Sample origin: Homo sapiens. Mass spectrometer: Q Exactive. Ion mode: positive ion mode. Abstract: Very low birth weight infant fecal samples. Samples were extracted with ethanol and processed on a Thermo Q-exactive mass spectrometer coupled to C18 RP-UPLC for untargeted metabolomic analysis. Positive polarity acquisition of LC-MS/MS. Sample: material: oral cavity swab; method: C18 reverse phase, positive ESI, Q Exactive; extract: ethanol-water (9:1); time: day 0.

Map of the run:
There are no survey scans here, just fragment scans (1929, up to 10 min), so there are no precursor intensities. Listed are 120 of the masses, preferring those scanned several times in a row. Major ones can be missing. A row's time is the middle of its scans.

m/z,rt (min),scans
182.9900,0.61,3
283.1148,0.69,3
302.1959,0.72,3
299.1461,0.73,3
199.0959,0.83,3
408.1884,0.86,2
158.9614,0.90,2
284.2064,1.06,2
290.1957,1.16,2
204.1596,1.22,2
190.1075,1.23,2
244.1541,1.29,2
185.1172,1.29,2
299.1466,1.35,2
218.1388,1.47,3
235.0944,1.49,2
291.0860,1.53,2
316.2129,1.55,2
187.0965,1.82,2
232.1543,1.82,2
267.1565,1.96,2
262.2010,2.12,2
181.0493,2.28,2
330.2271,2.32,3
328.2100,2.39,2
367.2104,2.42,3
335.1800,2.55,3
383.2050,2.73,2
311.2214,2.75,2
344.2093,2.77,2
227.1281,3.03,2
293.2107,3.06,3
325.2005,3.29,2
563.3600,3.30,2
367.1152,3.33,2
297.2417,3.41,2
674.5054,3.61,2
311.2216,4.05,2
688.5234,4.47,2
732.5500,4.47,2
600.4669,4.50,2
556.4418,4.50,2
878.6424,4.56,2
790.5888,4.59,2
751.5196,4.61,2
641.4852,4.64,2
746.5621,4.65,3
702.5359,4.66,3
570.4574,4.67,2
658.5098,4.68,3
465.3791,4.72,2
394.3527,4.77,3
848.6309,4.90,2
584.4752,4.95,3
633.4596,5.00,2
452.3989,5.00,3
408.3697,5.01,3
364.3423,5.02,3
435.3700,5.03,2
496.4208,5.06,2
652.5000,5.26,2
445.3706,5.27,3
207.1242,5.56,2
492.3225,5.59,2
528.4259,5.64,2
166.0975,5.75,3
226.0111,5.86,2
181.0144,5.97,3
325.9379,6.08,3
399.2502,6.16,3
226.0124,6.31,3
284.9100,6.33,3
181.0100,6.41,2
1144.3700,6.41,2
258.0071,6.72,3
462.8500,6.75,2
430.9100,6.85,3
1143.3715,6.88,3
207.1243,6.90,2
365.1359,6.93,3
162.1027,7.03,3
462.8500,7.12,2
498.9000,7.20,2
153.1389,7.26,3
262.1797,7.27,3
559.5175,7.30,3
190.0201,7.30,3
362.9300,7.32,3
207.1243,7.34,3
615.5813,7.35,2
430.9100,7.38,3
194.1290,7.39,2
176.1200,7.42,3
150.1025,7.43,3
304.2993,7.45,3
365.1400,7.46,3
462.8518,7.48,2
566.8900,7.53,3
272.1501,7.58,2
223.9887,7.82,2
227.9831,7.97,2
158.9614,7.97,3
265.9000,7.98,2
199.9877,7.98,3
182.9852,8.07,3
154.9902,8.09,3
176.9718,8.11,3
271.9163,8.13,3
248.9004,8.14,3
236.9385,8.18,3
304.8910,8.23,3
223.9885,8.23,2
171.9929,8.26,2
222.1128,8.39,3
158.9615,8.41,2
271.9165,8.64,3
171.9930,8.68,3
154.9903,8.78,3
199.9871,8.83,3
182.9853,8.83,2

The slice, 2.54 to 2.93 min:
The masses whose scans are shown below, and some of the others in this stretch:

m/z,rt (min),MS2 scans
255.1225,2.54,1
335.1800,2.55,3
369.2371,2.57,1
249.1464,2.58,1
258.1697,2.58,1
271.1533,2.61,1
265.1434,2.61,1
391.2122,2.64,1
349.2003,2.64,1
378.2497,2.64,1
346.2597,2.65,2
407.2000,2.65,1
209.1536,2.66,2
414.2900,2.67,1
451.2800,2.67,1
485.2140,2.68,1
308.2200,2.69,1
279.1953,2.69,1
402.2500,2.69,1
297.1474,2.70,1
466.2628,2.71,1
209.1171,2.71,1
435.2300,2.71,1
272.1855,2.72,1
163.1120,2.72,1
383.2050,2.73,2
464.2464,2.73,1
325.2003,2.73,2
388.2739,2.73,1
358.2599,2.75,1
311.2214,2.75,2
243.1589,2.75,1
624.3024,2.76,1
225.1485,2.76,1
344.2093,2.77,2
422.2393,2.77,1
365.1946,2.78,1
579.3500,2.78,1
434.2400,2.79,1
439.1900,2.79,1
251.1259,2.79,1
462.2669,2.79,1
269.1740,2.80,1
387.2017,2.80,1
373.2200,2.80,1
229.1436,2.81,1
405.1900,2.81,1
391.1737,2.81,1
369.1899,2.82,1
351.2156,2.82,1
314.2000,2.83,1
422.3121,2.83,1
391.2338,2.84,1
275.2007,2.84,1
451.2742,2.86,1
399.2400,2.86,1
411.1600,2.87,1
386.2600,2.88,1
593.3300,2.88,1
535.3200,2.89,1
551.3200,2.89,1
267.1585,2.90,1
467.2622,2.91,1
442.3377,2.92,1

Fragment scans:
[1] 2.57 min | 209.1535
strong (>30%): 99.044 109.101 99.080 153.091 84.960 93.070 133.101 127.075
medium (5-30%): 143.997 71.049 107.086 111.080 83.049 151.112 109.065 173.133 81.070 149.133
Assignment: Ion C13H21O2+, likely [M+H]+ of C13H20O2; structure open. Confidence 0.81.
Fragment ions:
71.049 = C4H7O+
81.070 = C6H9+
83.049 = C5H7O+
93.070 = C7H9+
99.044 = C5H7O2+
99.080 = C6H11O+
107.086 = C8H11+
109.065 = C7H9O+
109.101 = C8H13+
111.080 = C7H11O+
127.075 = C7H11O2+
133.101 = C10H13+
149.133 = C11H17+
151.112 = C10H15O+
153.091 = C9H13O2+
173.133 = C13H17+

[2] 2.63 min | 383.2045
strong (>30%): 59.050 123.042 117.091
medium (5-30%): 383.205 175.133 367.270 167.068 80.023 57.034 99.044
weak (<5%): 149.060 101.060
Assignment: Ion formula probably C18H32NaO7+. This ion alone may not settle the call. Confidence 0.68.
Fragment ions:
57.034 = C3H5O+
59.050 = C3H7O+
99.044 = C5H7O2+
101.060 = C5H9O2+
117.091 = C6H13O2+
123.042 = C5H8NaO2+
149.060 = C9H9O2+
167.068 = C7H12NaO3+
175.133 = C9H19O3+
383.205 = C18H32NaO7+ (precursor)

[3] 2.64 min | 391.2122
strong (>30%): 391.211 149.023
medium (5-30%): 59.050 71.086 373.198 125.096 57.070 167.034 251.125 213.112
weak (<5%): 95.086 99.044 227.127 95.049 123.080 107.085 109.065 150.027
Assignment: Ion C22H31O6+, likely [M+H]+ of C22H30O6; structure open. A better scan would help confirm this. Confidence 0.74.
Fragment ions:
57.070 = C4H9+
59.050 = C3H7O+
71.086 = C5H11+
95.049 = C6H7O+
95.086 = C7H11+
99.044 = C5H7O2+
107.085 = C8H11+
109.065 = C7H9O+
123.080 = C8H11O+
125.096 = C8H13O+
149.023 = C8H5O3+
167.034 = C8H7O4+
213.112 = C11H17O4+
227.127 = C12H19O4+
391.211 = C22H31O6+ (precursor)

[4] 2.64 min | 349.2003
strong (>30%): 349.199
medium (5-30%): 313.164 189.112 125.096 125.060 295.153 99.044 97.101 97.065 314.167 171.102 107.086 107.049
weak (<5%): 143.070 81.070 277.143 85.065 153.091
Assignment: Ion formula probably C20H29O5+. A better scan would help confirm this. Confidence 0.87.
Fragment ions:
81.070 = C6H9+
85.065 = C5H9O+
97.065 = C6H9O+
97.101 = C7H13+
99.044 = C5H7O2+
107.049 = C7H7O+
107.086 = C8H11+
125.060 = C7H9O2+
125.096 = C8H13O+
143.070 = C7H11O3+
153.091 = C9H13O2+
171.102 = C9H15O3+
189.112 = C9H17O4+
277.143 = C16H21O4+
295.153 = C16H23O5+
349.199 = C20H29O5+ (precursor)

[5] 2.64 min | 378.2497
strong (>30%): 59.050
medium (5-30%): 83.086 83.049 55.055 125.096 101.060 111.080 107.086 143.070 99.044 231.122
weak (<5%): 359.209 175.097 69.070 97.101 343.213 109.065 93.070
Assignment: Ion C18H36NO7+, likely [M+NH4]+ of C18H32O7; structure open. Confidence 0.87.
Fragment ions:
55.055 = C4H7+
59.050 = C3H7O+
69.070 = C5H9+
83.049 = C5H7O+
83.086 = C6H11+
93.070 = C7H9+
97.101 = C7H13+
99.044 = C5H7O2+
101.060 = C5H9O2+
107.086 = C8H11+
109.065 = C7H9O+
111.080 = C7H11O+
125.096 = C8H13O+
143.070 = C7H11O3+
175.097 = C8H15O4+
231.122 = C11H19O5+
343.213 = C18H31O6+

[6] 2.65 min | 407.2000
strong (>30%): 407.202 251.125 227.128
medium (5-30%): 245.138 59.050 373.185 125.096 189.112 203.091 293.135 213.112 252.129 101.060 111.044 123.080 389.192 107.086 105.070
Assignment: Fragments with one fitting formula: 107.086 C8H11+, 105.070 C8H9+, 59.050 C3H7O+. Candidate ion formulas, none certain: C17H31N2O9+ 0.15. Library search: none.

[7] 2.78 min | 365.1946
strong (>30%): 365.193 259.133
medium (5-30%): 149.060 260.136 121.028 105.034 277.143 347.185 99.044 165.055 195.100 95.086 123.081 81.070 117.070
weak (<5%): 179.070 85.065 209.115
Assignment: Mass differences fit H2O to 347.185. Fragments with one fitting formula: 123.081 C8H11O+, 117.070 C9H9+, 99.044 C5H7O2+, 95.086 C7H11+, 81.070 C6H9+. No confident formula. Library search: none.

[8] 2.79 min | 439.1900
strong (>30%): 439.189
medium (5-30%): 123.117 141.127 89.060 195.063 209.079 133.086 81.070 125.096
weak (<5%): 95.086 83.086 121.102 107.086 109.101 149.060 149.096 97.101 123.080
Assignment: Fragments with one fitting formula: 149.096 C10H13O+, 125.096 C8H13O+, 123.117 C9H15+, 121.102 C9H13+, 109.101 C8H13+, 107.086 C8H11+, 97.101 C7H13+, 95.086 C7H11+, 89.060 C4H9O2+, 83.086 C6H11+, 81.070 C6H9+. No confident formula. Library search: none.

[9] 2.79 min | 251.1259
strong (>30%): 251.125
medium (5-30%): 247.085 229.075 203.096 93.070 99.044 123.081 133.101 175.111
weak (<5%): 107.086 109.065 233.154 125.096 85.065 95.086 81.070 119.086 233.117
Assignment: Ion C12H20NaO4+, likely [M+Na]+ of C12H20O4; structure open. Confidence 0.80.
Fragment ions:
81.070 = C6H9+
85.065 = C5H9O+
93.070 = C7H9+
95.086 = C7H11+
99.044 = C5H7O2+
107.086 = C8H11+
109.065 = C7H9O+
119.086 = C9H11+
123.081 = C8H11O+
125.096 = C8H13O+
133.101 = C10H13+
175.111 = C12H15O+
251.125 = C12H20NaO4+ (precursor)

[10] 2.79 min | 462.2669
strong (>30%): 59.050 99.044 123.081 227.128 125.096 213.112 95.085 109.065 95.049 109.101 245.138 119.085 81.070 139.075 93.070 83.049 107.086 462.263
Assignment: Ion C22H40NO9+, likely [M+NH4]+ of C22H36O9; structure open. Confidence 0.75.
Fragment ions:
59.050 = C3H7O+
81.070 = C6H9+
83.049 = C5H7O+
93.070 = C7H9+
95.049 = C6H7O+
95.085 = C7H11+
99.044 = C5H7O2+
107.086 = C8H11+
109.065 = C7H9O+
109.101 = C8H13+
119.085 = C9H11+
123.081 = C8H11O+
125.096 = C8H13O+
139.075 = C8H11O2+
213.112 = C11H17O4+
227.128 = C12H19O4+
245.138 = C12H21O5+

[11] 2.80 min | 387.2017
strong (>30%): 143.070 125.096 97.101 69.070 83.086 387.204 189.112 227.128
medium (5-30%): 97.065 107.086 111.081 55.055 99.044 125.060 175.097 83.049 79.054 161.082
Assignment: Ion C19H31O8+, likely [M+H]+ of C19H30O8; structure open. Confidence 0.77.
Fragment ions:
55.055 = C4H7+
69.070 = C5H9+
79.054 = C6H7+
83.049 = C5H7O+
83.086 = C6H11+
97.065 = C6H9O+
97.101 = C7H13+
99.044 = C5H7O2+
107.086 = C8H11+
111.081 = C7H11O+
125.060 = C7H9O2+
125.096 = C8H13O+
143.070 = C7H11O3+
161.082 = C7H13O4+
175.097 = C8H15O4+
189.112 = C9H17O4+
227.128 = C12H19O4+
387.204 = C19H31O8+ (precursor)

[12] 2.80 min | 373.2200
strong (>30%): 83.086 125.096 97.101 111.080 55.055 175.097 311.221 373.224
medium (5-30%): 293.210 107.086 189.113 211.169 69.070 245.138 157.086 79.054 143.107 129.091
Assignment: Ion C19H33O7+, likely [M+H]+ of C19H32O7; structure open. Confidence 0.71.
Fragment ions:
55.055 = C4H7+
69.070 = C5H9+
79.054 = C6H7+
83.086 = C6H11+
97.101 = C7H13+
107.086 = C8H11+
111.080 = C7H11O+
125.096 = C8H13O+
129.091 = C7H13O2+
143.107 = C8H15O2+
157.086 = C8H13O3+
175.097 = C8H15O4+
189.113 = C9H17O4+
211.169 = C13H23O2+
245.138 = C12H21O5+
293.210 = C18H29O3+
311.221 = C18H31O4+
373.224 = C19H33O7+ (precursor)

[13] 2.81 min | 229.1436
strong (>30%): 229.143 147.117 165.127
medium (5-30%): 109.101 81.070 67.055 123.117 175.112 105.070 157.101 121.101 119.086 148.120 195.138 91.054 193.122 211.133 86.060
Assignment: Comes out with scan 9, and the two masses fit one molecule, C12H20O4, as [M+Na]+ there and [M+H]+ here. Level 3: C12H20O4 | [M+H]+ | FA 12:2;O2 or isomer.
Fragment ions:
67.055 = C5H7+
81.070 = C6H9+
91.054 = C7H7+
105.070 = C8H9+
109.101 = C8H13+
119.086 = C9H11+
121.101 = C9H13+
123.117 = C9H15+
147.117 = C11H15+
157.101 = C12H13+
165.127 = C11H17O+
175.112 = C12H15O+
193.122 = C12H17O2+
229.143 = C12H21O4+ (precursor)

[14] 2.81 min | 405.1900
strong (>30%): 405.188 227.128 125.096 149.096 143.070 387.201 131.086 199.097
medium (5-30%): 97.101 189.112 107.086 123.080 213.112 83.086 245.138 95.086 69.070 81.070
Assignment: Candidate ion formulas, none certain: C22H29O7+ 0.63. Top candidate: [M+H]+ of C22H28O7. If C22H29O7+: fragments: 245.138 C12H21O5+, 227.128 C12H19O4+, 213.112 C11H17O4+, 199.097 C10H15O4+, 189.112 C9H17O4+, 149.096 C10H13O+, 143.070 C7H11O3+, 131.086 C10H11+, 125.096 C8H13O+, 123.080 C8H11O+, 107.086 C8H11+, 97.101 C7H13+, 95.086 C7H11+, 83.086 C6H11+, 81.070 C6H9+, 69.070 C5H9+. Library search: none.

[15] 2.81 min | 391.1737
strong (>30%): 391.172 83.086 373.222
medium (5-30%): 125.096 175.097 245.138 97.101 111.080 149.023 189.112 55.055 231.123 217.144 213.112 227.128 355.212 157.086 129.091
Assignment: Fragments with one fitting formula: 157.086 C8H13O3+, 97.101 C7H13+, 83.086 C6H11+, 55.055 C4H7+. No confident formula. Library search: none.

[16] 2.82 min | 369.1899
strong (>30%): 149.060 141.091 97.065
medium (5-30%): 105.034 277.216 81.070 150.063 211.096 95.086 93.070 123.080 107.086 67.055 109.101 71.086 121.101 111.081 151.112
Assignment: Ion formula probably C19H29O7+. This ion alone may not settle the call. Confidence 0.61.
Fragment ions:
67.055 = C5H7+
71.086 = C5H11+
81.070 = C6H9+
93.070 = C7H9+
95.086 = C7H11+
97.065 = C6H9O+
105.034 = C7H5O+
107.086 = C8H11+
109.101 = C8H13+
111.081 = C7H11O+
121.101 = C9H13+
123.080 = C8H11O+
141.091 = C8H13O2+
149.060 = C9H9O2+
151.112 = C10H15O+
211.096 = C11H15O4+

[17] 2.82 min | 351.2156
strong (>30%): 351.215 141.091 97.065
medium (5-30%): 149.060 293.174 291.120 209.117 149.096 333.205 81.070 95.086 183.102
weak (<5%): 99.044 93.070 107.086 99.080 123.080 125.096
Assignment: Ion C20H31O5+, likely [M+H]+ of C20H30O5; structure open. A better scan would help confirm this. Confidence 0.77.
Fragment ions:
81.070 = C6H9+
93.070 = C7H9+
95.086 = C7H11+
97.065 = C6H9O+
99.044 = C5H7O2+
99.080 = C6H11O+
107.086 = C8H11+
123.080 = C8H11O+
125.096 = C8H13O+
141.091 = C8H13O2+
149.060 = C9H9O2+
149.096 = C10H13O+
183.102 = C10H15O3+
209.117 = C12H17O3+
293.174 = C17H25O4+
333.205 = C20H29O4+
351.215 = C20H31O5+ (precursor)

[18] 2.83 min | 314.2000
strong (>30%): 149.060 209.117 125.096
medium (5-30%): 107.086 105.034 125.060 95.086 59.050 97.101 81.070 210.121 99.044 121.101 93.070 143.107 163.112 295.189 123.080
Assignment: Fragments with one fitting formula: 163.112 C11H15O+, 121.101 C9H13+, 107.086 C8H11+, 97.101 C7H13+, 95.086 C7H11+, 93.070 C7H9+, 81.070 C6H9+, 59.050 C3H7O+. No confident formula. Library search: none.

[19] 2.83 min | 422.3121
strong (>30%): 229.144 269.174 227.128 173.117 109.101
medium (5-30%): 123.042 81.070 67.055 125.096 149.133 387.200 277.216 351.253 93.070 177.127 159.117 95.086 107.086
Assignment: Tentatively the lipid MG 18:1;O3 (C21H40O7, [M+NH4]+). Confidence 0.52.
Fragment ions:
67.055 = C5H7+
81.070 = C6H9+
93.070 = C7H9+
95.086 = C7H11+
107.086 = C8H11+
109.101 = C8H13+
125.096 = C8H13O+
149.133 = C11H17+
159.117 = C12H15+
173.117 = C9H17O3+
177.127 = C12H17O+
227.128 = C12H19O4+
229.144 = C12H21O4+
277.216 = C18H29O2+
351.253 = C21H35O4+

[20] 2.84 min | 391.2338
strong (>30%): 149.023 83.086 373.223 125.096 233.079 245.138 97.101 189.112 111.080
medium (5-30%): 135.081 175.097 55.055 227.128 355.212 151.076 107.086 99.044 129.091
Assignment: Ion formula probably C19H35O8+.
Fragment ions:
55.055 = C4H7+
83.086 = C6H11+
97.101 = C7H13+
99.044 = C5H7O2+
107.086 = C8H11+
111.080 = C7H11O+
125.096 = C8H13O+
129.091 = C7H13O2+
135.081 = C9H11O+
149.023 = C8H5O3+
151.076 = C9H11O2+
175.097 = C8H15O4+
189.112 = C9H17O4+
227.128 = C12H19O4+
245.138 = C12H21O5+
355.212 = C19H31O6+
373.223 = C19H33O7+

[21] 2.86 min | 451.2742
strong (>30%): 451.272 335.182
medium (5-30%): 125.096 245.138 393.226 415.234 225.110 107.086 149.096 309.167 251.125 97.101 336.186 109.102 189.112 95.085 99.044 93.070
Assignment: Ion formula probably C21H40NO9+. What was isolated is the M+1 isotope of that ion. Confidence 0.67.

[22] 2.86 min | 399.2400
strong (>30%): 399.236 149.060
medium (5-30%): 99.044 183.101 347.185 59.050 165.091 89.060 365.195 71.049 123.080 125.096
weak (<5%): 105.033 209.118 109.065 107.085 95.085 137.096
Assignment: Ion formula probably C21H35O7+. Confidence 0.57.
Fragment ions:
59.050 = C3H7O+
71.049 = C4H7O+
89.060 = C4H9O2+
95.085 = C7H11+
99.044 = C5H7O2+
105.033 = C7H5O+
107.085 = C8H11+
109.065 = C7H9O+
123.080 = C8H11O+
125.096 = C8H13O+
137.096 = C9H13O+
149.060 = C9H9O2+
165.091 = C10H13O2+
183.101 = C10H15O3+
209.118 = C12H17O3+
347.185 = C20H27O5+
365.195 = C20H29O6+
399.236 = C21H35O7+ (precursor)
Possible structures for C21H34O7 [M+H]+ (probability):
CCCCOCCOCCOCCOCCOCCOC(=O)c1ccccc1: 0.46
something else: 0.54

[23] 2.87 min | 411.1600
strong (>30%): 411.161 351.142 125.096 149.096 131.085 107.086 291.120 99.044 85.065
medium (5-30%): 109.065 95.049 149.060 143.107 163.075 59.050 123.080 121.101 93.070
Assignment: Ion C18H28NaO9+, likely [M+Na]+ of C18H28O9; structure open. A better scan would help confirm this. Confidence 0.81.
Fragment ions:
59.050 = C3H7O+
85.065 = C5H9O+
93.070 = C7H9+
95.049 = C6H7O+
99.044 = C5H7O2+
107.086 = C8H11+
109.065 = C7H9O+
121.101 = C9H13+
123.080 = C8H11O+
125.096 = C8H13O+
131.085 = C10H11+
143.107 = C8H15O2+
149.060 = C9H9O2+
149.096 = C10H13O+
163.075 = C10H11O2+
291.120 = C14H20NaO5+
351.142 = C16H24NaO7+
411.161 = C18H28NaO9+ (precursor)

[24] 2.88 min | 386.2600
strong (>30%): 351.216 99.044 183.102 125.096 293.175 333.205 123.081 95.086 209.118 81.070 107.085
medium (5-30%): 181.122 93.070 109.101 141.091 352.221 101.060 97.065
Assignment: Fragments with one fitting formula: 109.101 C8H13+, 107.085 C8H11+, 95.086 C7H11+, 93.070 C7H9+, 81.070 C6H9+. No confident formula. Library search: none.

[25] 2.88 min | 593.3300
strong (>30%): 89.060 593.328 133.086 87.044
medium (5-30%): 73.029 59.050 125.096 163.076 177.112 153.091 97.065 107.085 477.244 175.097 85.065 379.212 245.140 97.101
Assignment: Ion C30H50NaO10+, likely [M+Na]+ of C30H50O10; structure open. This ion alone may not settle the call. Confidence 0.72.
Fragment ions:
59.050 = C3H7O+
73.029 = C3H5O2+
85.065 = C5H9O+
87.044 = C4H7O2+
89.060 = C4H9O2+
97.065 = C6H9O+
97.101 = C7H13+
107.085 = C8H11+
125.096 = C8H13O+
133.086 = C6H13O3+
153.091 = C9H13O2+
163.076 = C10H11O2+
175.097 = C8H15O4+
177.112 = C8H17O4+
245.140 = C12H21O5+
379.212 = C21H31O6+
477.244 = C24H38NaO8+
593.328 = C30H50NaO10+ (precursor)

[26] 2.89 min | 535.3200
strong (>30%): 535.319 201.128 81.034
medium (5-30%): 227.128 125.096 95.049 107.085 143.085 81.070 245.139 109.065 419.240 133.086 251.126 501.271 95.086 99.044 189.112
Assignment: Fragments with one fitting formula: 143.085 C11H11+, 107.085 C8H11+, 99.044 C5H7O2+, 95.086 C7H11+, 81.070 C6H9+, 81.034 C5H5O+. No confident formula. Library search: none.

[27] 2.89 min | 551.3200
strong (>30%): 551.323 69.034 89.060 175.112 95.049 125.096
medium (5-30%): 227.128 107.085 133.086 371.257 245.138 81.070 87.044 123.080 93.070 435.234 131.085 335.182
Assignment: Mass differences fit C6H12O6 to 371.257. Fragments with one fitting formula: 131.085 C10H11+, 125.096 C8H13O+, 107.085 C8H11+, 93.070 C7H9+, 89.060 C4H9O2+, 87.044 C4H7O2+, 81.070 C6H9+, 69.034 C4H5O+. No confident formula. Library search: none.

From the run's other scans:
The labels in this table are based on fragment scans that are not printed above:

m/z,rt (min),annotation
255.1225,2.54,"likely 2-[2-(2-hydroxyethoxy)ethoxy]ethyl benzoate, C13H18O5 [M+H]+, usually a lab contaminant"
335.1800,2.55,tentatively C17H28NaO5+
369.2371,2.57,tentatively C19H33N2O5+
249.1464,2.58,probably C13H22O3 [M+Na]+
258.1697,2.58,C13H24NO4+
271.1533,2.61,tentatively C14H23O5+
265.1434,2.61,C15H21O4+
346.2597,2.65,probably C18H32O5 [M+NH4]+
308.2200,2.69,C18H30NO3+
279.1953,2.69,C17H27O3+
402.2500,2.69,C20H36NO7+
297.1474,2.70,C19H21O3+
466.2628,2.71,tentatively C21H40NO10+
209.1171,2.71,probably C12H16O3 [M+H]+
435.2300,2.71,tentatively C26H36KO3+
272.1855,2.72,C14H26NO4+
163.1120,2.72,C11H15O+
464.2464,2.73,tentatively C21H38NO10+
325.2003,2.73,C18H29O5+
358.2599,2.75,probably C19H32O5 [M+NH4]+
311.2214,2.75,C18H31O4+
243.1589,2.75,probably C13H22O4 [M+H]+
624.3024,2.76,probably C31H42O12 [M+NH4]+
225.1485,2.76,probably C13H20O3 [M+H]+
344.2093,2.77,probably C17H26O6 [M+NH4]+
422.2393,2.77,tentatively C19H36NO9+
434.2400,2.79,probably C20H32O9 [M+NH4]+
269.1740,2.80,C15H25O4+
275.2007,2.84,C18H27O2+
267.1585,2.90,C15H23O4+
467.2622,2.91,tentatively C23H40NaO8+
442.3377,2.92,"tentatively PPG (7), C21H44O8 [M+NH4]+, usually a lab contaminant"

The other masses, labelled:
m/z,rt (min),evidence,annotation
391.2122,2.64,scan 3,probably C22H30O6 [M+H]+
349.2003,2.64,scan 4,tentatively C20H29O5+
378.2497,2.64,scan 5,probably C18H32O7 [M+NH4]+
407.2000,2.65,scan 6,unlabelled
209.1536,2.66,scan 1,probably C13H20O2 [M+H]+
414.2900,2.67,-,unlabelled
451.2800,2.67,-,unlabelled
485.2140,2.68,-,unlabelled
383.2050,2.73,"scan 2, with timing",probably [M+Na]+ of the molecule that gives 378.2497 (C18H32O7)
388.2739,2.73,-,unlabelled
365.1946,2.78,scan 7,unlabelled
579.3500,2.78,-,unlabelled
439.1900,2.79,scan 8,unlabelled
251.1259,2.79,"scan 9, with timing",probably [M+Na]+ of the molecule that gives 229.1436 (tentatively FA 12:2;O2 or an isomer)
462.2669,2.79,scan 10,probably C22H36O9 [M+NH4]+
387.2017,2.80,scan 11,probably C19H30O8 [M+H]+
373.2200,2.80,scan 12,probably C19H32O7 [M+H]+
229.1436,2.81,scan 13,"tentatively FA 12:2;O2 or an isomer, C12H20O4 [M+H]+"
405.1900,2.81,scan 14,unlabelled
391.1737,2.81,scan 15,unlabelled
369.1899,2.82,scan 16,tentatively C19H29O7+
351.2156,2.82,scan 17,probably C20H30O5 [M+H]+
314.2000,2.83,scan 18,unlabelled
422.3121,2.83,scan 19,"tentatively MG 18:1;O3, C21H40O7 [M+NH4]+"
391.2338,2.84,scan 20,tentatively C19H35O8+
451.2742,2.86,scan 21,perhaps an isotope peak of C21H40NO9+
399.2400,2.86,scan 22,tentatively C21H35O7+
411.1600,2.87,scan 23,probably C18H28O9 [M+Na]+
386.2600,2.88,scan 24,unlabelled
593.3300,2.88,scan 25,probably C30H50O10 [M+Na]+
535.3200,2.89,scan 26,unlabelled
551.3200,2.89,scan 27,unlabelled

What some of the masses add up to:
- At 2.64 min, 2 masses probably come from one molecule, C18H32O7: 378.2497 [M+NH4]+ and 383.2050 [M+Na]+.
- At 2.81 min, 2 masses probably come from one molecule, tentatively FA 12:2;O2 or an isomer (C12H20O4): 229.1436 [M+H]+ and 251.1259 [M+Na]+.